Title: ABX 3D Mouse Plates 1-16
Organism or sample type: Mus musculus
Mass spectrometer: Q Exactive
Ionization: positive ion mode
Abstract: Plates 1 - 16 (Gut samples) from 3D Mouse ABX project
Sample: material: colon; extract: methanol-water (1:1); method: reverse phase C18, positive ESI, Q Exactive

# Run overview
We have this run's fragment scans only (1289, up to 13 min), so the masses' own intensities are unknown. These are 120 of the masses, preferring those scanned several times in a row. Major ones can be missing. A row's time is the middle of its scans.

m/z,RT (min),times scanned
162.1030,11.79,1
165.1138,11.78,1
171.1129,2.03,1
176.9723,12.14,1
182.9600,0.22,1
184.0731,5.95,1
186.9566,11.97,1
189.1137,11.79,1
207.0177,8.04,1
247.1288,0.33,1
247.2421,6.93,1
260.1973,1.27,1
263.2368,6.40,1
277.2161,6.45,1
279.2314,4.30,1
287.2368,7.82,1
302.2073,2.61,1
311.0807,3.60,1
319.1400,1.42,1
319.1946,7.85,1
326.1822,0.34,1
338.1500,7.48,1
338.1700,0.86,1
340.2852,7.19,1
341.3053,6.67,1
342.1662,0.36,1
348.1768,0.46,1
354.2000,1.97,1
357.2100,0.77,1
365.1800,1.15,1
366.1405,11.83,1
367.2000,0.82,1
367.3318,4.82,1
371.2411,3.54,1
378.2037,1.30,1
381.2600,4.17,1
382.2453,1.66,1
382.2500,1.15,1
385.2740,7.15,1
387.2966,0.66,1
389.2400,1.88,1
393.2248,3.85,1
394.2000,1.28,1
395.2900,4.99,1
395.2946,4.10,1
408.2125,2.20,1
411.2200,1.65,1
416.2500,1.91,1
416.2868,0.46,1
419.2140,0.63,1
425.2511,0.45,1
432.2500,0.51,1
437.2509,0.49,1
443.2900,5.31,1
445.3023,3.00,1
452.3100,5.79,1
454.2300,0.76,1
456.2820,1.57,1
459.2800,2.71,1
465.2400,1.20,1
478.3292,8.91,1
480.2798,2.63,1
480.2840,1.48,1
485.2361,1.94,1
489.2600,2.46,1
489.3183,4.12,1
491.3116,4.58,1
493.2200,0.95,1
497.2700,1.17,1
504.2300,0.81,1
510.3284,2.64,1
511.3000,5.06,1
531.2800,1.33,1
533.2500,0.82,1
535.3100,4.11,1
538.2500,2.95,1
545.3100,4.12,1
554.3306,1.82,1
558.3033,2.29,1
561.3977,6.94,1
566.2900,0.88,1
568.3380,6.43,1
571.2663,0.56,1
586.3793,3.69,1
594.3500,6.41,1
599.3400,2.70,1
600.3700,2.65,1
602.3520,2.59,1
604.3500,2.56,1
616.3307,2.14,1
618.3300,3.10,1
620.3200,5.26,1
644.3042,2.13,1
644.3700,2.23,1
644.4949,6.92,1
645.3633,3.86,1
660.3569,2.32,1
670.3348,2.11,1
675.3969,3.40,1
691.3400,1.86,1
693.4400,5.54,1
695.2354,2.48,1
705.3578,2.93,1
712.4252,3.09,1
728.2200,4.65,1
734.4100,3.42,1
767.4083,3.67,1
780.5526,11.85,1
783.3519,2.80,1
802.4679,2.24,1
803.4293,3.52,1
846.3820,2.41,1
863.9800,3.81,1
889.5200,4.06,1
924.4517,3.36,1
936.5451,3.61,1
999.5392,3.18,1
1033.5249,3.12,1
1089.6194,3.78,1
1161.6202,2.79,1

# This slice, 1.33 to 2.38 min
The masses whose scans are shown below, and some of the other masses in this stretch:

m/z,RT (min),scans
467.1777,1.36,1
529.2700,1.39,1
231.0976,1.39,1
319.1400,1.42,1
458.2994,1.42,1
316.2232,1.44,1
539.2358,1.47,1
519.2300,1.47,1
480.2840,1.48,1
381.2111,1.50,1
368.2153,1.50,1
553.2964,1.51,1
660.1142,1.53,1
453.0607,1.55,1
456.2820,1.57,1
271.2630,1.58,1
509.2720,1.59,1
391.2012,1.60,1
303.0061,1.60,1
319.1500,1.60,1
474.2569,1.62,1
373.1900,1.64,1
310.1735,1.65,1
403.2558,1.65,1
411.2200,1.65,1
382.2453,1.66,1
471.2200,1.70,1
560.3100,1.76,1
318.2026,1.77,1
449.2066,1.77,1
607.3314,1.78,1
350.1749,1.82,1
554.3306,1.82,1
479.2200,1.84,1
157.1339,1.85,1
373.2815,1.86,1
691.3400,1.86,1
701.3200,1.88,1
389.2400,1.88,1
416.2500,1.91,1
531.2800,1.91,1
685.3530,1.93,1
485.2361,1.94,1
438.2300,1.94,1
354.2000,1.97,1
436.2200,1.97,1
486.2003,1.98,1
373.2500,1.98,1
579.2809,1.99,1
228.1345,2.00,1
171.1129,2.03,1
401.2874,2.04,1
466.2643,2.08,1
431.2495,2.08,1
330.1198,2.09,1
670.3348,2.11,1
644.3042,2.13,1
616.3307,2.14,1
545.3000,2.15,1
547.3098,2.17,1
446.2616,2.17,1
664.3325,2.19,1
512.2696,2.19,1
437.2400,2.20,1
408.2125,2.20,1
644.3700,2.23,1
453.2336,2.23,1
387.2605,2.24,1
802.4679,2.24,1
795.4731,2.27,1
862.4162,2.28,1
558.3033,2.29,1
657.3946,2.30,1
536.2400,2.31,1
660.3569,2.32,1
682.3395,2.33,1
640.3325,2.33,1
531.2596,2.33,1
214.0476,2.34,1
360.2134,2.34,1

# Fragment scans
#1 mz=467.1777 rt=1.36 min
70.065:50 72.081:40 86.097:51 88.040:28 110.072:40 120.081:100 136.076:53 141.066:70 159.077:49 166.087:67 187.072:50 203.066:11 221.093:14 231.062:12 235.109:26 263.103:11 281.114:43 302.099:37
Likely formula C20H26N4O9 ([M+H]+, ion C20H27N4O9+). Confidence 0.99. Class: Polypeptides.
Ranked candidates for C20H26N4O9 [M+H]+: CC(N)C(=O)NC(CC(=O)O)C(=O)NC(CC(=O)O)C(=O)NC(Cc1ccccc1)C(=O)O (in silico) 0.19; other 0.81

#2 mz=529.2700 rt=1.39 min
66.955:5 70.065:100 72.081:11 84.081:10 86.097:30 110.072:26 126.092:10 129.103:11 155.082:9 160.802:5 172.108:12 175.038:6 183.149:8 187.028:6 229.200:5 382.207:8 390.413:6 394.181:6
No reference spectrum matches. Formula: undetermined. Fragments with one fitting formula: 172.108 C7H14N3O2+, 110.072 C5H8N3+, 86.097 C5H12N+, 72.081 C4H10N+, 70.065 C4H8N+.

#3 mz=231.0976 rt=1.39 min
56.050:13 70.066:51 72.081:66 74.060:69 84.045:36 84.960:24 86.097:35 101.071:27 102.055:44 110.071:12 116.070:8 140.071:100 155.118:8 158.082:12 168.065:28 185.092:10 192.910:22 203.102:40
The ion is C9H15N2O5+. Confidence 0.99.

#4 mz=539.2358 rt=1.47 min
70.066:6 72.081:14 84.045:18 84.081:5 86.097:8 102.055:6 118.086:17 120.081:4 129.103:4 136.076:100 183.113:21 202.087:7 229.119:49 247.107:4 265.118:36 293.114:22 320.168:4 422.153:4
Likely formula C24H34N4O10 ([M+H]+, ion C24H35N4O10+). Confidence 1.00.
Ranked candidates for C24H34N4O10 [M+H]+: CC(C)C(NC(=O)C(CCC(=O)O)NC(=O)C(Cc1ccc(O)cc1)NC(=O)C(N)CCC(=O)O)C(=O)O (in silico) 0.07; CC(C)C(NC(=O)C(CCC(=O)O)NC(=O)C(CCC(=O)O)NC(=O)C(N)Cc1ccc(O)cc1)C(=O)O (in silico) 0.06; CC(C)C(NC(=O)C(CCC(=O)O)NC(=O)C(N)Cc1ccc(O)cc1)C(=O)NC(CCC(=O)O)C(=O)O (in silico) 0.03; other 0.84

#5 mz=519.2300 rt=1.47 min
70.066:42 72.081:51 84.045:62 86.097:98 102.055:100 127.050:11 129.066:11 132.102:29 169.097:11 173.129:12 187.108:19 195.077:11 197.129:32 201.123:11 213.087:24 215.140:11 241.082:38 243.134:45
Likely formula C21H34N4O11 ([M+H]+, ion C21H35N4O11+). Confidence 0.98.
Ranked candidates for C21H34N4O11 [M+H]+: CC(C)CC(NC(=O)C(CCC(=O)O)NC(=O)C(CCC(=O)O)NC(=O)C(N)CCC(=O)O)C(=O)O (in silico) 0.09; CCC(C)C(NC(=O)C(CCC(=O)O)NC(=O)C(CCC(=O)O)NC(=O)C(N)CCC(=O)O)C(=O)O (in silico) 0.06; other 0.85

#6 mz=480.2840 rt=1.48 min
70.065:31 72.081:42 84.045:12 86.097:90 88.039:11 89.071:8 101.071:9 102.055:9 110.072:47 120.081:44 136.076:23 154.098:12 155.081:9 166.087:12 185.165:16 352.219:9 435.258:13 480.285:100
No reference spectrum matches. Formula: undetermined. Fragments with one fitting formula: 120.081 C8H10N+, 110.072 C5H8N3+, 86.097 C5H12N+, 72.081 C4H10N+, 70.065 C4H8N+.

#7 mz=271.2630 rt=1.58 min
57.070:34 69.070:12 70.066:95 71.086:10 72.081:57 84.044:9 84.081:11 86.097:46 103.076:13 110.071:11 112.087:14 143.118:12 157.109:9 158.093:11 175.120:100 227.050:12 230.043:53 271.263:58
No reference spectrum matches. Formula: undetermined. Fragments with one fitting formula: 103.076 C5H11O2+, 71.086 C5H11+, 70.066 C4H8N+, 69.070 C5H9+, 57.070 C4H9+.

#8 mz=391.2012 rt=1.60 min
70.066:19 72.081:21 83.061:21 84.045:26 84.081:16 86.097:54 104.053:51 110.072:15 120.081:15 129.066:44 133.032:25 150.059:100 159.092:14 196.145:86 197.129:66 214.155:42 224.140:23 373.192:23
Fragment formulas: 196.145 C10H18N3O+, 150.059 C5H12NO2S+. [M+H]+ of C16H30N4O5S; a weak lead is Gln-Leu-Met, CSCCC(NC(=O)C(CC(C)C)NC(=O)C(N)CCC(N)=O)C(=O)O or something close to it. Confidence 0.52.
Ranked candidates for C16H30N4O5S [M+H]+: Gln-Leu-Met, CSCCC(NC(=O)C(CC(C)C)NC(=O)C(N)CCC(N)=O)C(=O)O 0.18; Gln-Ile-Met, CCC(C)C(NC(=O)C(N)CCC(N)=O)C(=O)NC(CCSC)C(=O)O 0.14; other 0.68

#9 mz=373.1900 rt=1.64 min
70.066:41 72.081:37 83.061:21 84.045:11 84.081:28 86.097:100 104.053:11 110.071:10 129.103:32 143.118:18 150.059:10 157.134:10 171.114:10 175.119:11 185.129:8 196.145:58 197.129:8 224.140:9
Comes out with scan 8, and the two masses fit one molecule, C16H30N4O5S, as [M+H]+ there and [M+H-H2O]+ here. That would make the ion C16H29N4O4S+.

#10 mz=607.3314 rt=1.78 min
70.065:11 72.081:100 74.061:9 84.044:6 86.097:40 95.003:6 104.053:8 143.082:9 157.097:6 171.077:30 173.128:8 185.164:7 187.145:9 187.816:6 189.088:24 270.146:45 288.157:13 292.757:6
Assigned ions: 270.146 C12H20N3O4+, 86.097 C5H12N+, 72.081 C4H10N+. The ion is C25H47N6O11+. Confidence 0.92.

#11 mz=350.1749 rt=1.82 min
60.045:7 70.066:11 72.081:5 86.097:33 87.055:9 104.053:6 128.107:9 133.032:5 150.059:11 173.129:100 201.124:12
Level 3: related to the [M+H]+ ion of Leu-met, CSCCC(NC(=O)C(N)CC(C)C)C(=O)O, with +C3H5NO2 (+87.0320 Da). (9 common, 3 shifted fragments) Formula C14H27N3O5S, [M+H]+. The link is tentative.

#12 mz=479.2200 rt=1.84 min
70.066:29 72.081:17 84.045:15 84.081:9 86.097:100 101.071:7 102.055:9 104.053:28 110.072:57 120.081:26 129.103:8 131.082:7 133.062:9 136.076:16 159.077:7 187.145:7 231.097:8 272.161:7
Ion formula probably C19H32N6NaO7+. This ion alone may not settle the call. Confidence 0.62.

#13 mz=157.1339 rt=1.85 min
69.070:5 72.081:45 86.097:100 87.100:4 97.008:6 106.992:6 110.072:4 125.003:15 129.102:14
Assigned ions: 86.097 C5H12N+, 72.081 C4H10N+. The ion is C8H17N2O+. Confidence 0.99.

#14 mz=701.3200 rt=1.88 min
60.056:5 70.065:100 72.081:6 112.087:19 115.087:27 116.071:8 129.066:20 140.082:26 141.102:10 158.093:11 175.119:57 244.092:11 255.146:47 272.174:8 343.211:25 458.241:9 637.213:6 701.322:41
Likely formula C27H44N10O12 ([M+H]+, ion C27H45N10O12+). Confidence 0.95.
Ranked candidates for C27H44N10O12 [M+H]+: CC(N)C(=O)NCC(=O)NC(CC(=O)O)C(=O)NC(CC(=O)O)C(=O)NC(C)C(=O)N1CCCC1C(=O)NC(CCCN=C(N)N)C(=O)O 0.18; other 0.82

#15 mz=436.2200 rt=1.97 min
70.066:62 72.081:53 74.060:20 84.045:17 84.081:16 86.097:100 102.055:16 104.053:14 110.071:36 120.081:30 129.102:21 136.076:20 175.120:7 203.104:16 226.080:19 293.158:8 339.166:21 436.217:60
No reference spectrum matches. Formula: undetermined. Fragments with one fitting formula: 120.081 C8H10N+, 110.071 C5H8N3+, 86.097 C5H12N+, 72.081 C4H10N+, 70.066 C4H8N+.

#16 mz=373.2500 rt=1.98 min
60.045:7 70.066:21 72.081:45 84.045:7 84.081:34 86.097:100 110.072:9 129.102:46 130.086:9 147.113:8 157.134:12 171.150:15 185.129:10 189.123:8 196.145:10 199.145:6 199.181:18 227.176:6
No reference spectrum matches. Formula candidates: C22H33N2O3+, score 0.13. Fragments with one fitting formula: 171.150 C9H19N2O+, 86.097 C5H12N+, 84.081 C5H10N+, 72.081 C4H10N+, 70.066 C4H8N+.

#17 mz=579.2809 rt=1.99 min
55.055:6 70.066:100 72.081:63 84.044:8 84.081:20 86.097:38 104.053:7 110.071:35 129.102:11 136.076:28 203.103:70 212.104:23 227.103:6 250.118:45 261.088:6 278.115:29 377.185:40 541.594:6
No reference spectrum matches. Formula: undetermined. Fragments with one fitting formula: 136.076 C8H10NO+, 110.071 C5H8N3+, 86.097 C5H12N+, 72.081 C4H10N+, 70.066 C4H8N+.

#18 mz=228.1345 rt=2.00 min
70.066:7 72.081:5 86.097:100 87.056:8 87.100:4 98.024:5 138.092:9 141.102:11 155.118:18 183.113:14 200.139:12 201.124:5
Ion formula probably C10H18N3O3+. May be an in-source fragment. Confidence 0.84.

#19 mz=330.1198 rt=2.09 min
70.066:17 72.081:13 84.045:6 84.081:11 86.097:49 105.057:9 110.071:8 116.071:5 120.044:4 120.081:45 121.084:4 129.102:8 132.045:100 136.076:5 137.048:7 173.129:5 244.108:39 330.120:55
Best formula C15H15N5O4 as [M+H]+; not identified further.

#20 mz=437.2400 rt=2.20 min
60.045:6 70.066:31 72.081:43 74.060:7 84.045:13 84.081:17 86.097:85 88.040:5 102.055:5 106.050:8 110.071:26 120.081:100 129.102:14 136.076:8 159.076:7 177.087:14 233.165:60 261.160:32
Likely formula C21H32N4O6 ([M+H]+, ion C21H33N4O6+). Confidence 0.98. Class: Polypeptides.
Ranked candidates for C21H32N4O6 [M+H]+: CC(C)CC(NC(=O)C(N)Cc1ccccc1)C(=O)NC(C)C(=O)NC(CO)C(=O)O (in silico) 0.13; CCC(C)C(NC(=O)C(N)Cc1ccccc1)C(=O)NC(C)C(=O)NC(CO)C(=O)O (in silico) 0.04; other 0.83

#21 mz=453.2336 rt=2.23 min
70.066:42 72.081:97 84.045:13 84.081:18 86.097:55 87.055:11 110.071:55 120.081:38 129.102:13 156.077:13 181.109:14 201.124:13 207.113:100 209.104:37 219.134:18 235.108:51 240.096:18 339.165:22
Likely formula C21H32N4O7 ([M+H]+, ion C21H33N4O7+). Confidence 0.92.
Ranked candidates for C21H32N4O7 [M+H]+: CC(C)C(NC(=O)C(Cc1ccccc1)NC(=O)C(N)CO)C(=O)NC(C(=O)O)C(C)O (in silico) 0.17; other 0.83

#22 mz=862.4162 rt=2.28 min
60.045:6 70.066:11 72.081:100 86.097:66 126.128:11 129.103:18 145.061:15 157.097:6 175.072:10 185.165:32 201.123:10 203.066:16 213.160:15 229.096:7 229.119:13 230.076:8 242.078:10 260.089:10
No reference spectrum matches. Formula: undetermined. Fragments with one fitting formula: 145.061 C5H9N2O3+, 126.128 C8H16N+, 86.097 C5H12N+, 72.081 C4H10N+, 70.066 C4H8N+.

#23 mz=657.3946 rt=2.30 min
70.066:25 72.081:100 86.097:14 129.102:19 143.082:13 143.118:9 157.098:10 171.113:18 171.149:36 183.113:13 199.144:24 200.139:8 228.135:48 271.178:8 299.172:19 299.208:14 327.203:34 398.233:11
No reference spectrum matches. Formula: undetermined. Fragments with one fitting formula: 171.149 C9H19N2O+, 171.113 C8H15N2O2+, 86.097 C5H12N+, 72.081 C4H10N+, 70.066 C4H8N+.

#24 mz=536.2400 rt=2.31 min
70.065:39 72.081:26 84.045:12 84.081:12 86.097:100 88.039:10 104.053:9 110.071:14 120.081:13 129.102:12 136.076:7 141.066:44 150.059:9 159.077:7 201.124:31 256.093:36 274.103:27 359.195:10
Likely formula C21H37N5O9S ([M+H]+, ion C21H38N5O9S+). Confidence 0.82.
Ranked candidates for C21H37N5O9S [M+H]+: CCC(C)C(NC(=O)C(CC(=O)O)NC(=O)C(NC(=O)CN)C(C)O)C(=O)NC(CCSC)C(=O)O (in silico) 0.16; other 0.84

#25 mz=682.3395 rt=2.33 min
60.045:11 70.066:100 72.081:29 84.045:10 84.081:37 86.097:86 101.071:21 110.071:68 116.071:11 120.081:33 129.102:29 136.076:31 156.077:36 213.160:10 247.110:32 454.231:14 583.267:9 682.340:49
Likely formula C28H49N7O11 ([M+Na]+, ion C28H49N7NaO11+). Confidence 0.89. Class: Carboxylic acids and derivatives. This ion alone may not settle the call.

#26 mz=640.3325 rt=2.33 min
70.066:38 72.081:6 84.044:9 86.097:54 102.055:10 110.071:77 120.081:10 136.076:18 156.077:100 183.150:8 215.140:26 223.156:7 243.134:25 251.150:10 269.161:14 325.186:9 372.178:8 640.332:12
Ion formula probably C28H46N7O10+. A better scan would help confirm this. Confidence 0.73.

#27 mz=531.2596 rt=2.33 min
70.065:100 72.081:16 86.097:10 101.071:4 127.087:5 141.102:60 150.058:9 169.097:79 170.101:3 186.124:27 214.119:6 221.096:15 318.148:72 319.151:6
Ion formula probably C22H39N6O7S+. Confidence 0.70.
Ranked candidates for C22H38N6O7S [M+H]+: CSCCC(NC(=O)C(C)NC(=O)C1CCCN1C(=O)C(NC(=O)C(N)CC(N)=O)C(C)C)C(=O)O (in silico) 0.17; other 0.83

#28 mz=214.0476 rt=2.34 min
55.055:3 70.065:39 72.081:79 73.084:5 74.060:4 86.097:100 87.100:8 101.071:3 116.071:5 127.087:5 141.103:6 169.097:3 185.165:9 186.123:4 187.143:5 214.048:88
Ion formula probably C10H9NNaO3+. This spectrum alone may not be enough to confirm it. Some main peaks are unassigned, so the spectrum may be mixed.

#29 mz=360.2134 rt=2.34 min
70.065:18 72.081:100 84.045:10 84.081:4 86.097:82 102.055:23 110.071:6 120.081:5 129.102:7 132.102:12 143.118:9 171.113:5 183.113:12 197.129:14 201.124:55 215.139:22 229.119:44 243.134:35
Assigned product ions: 229.119 C10H17N2O4+, 201.124 C9H17N2O3+, 86.097 C5H12N+, 72.081 C4H10N+. Likely formula C16H29N3O6 ([M+H]+, ion C16H30N3O6+). Confidence 0.99.
Ranked candidates for C16H29N3O6 [M+H]+: Val-Glu-Ile, CCC(C)C(NC(=O)C(CCC(=O)O)NC(=O)C(N)C(C)C)C(=O)O 0.07; Glu-Val-Ile, CCC(C)C(NC(=O)C(NC(=O)C(N)CCC(=O)O)C(C)C)C(=O)O 0.03; other 0.90

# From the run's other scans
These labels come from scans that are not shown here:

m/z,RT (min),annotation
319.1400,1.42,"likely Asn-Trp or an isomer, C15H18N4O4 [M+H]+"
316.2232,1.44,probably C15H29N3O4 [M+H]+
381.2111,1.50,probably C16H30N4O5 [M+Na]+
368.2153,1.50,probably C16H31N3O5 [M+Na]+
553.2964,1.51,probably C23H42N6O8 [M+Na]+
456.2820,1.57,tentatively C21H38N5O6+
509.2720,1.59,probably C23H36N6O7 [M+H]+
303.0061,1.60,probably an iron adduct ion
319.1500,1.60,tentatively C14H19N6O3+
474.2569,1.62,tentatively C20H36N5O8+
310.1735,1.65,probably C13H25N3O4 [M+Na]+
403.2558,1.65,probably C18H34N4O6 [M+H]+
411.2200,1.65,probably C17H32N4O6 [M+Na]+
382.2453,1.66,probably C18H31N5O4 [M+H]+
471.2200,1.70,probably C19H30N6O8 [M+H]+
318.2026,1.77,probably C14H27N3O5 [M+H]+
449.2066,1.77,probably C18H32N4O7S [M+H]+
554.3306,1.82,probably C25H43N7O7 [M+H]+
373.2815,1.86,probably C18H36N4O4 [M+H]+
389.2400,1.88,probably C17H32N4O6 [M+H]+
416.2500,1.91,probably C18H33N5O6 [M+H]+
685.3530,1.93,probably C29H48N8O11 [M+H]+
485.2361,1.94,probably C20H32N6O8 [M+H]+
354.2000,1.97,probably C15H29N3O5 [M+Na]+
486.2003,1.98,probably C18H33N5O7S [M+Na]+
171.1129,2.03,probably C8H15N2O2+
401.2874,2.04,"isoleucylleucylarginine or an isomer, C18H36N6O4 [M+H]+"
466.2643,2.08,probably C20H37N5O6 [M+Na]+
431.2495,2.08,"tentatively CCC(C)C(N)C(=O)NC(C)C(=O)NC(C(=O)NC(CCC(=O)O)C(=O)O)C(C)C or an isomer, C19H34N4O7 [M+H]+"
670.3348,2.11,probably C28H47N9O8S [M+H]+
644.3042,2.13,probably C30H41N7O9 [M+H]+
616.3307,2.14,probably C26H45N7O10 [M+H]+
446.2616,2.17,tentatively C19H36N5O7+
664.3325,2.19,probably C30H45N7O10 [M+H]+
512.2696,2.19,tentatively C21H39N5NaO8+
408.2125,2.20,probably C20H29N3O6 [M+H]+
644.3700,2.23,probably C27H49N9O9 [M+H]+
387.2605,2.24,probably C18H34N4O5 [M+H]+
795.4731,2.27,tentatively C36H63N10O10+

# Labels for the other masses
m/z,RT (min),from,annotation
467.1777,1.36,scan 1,probably C20H26N4O9 [M+H]+
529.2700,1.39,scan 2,unknown
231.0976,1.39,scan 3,C9H15N2O5+
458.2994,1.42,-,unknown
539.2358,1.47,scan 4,probably C24H34N4O10 [M+H]+
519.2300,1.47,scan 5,probably C21H34N4O11 [M+H]+
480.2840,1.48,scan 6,unknown
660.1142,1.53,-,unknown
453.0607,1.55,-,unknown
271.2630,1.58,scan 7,unknown
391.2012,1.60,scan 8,"tentatively Gln-Leu-Met or an isomer, C16H30N4O5S [M+H]+"
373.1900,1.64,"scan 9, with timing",probably [M+H-H2O]+ of the molecule that gives 391.2012 (tentatively Gln-Leu-Met or an isomer)
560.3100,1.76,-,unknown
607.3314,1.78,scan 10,C25H47N6O11+
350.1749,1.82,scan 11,probably C14H27N3O5S [M+H]+
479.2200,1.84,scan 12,tentatively C19H32N6NaO7+
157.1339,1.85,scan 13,C8H17N2O+
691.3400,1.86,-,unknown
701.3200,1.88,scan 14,probably C27H44N10O12 [M+H]+
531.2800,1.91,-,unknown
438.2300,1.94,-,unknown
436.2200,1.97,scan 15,unknown
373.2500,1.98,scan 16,unknown
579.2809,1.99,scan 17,unknown
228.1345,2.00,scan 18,tentatively C10H18N3O3+
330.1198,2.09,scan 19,probably C15H15N5O4 [M+H]+
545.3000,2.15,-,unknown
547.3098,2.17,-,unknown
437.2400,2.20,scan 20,probably C21H32N4O6 [M+H]+
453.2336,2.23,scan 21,probably C21H32N4O7 [M+H]+
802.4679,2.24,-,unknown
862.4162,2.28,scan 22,unknown
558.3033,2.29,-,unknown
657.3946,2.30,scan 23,unknown
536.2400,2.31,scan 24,probably C21H37N5O9S [M+H]+
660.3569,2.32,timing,probably [M+H]+ of the molecule that gives 682.3395 (C28H49N7O11)
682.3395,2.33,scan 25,probably C28H49N7O11 [M+Na]+
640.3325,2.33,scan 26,tentatively C28H46N7O10+
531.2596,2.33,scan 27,tentatively C22H39N6O7S+
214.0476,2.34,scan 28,tentatively C10H9NNaO3+ (the spectrum may be mixed)
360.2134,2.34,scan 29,probably C16H29N3O6 [M+H]+

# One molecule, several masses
- At 1.60 min, 2 masses probably come from one molecule, tentatively Gln-Leu-Met or an isomer (C16H30N4O5S): 391.2012 [M+H]+ and 373.1900 [M+H-H2O]+.
- At 2.33 min, 2 masses probably come from one molecule, C28H49N7O11: 682.3395 [M+Na]+ and 660.3569 [M+H]+.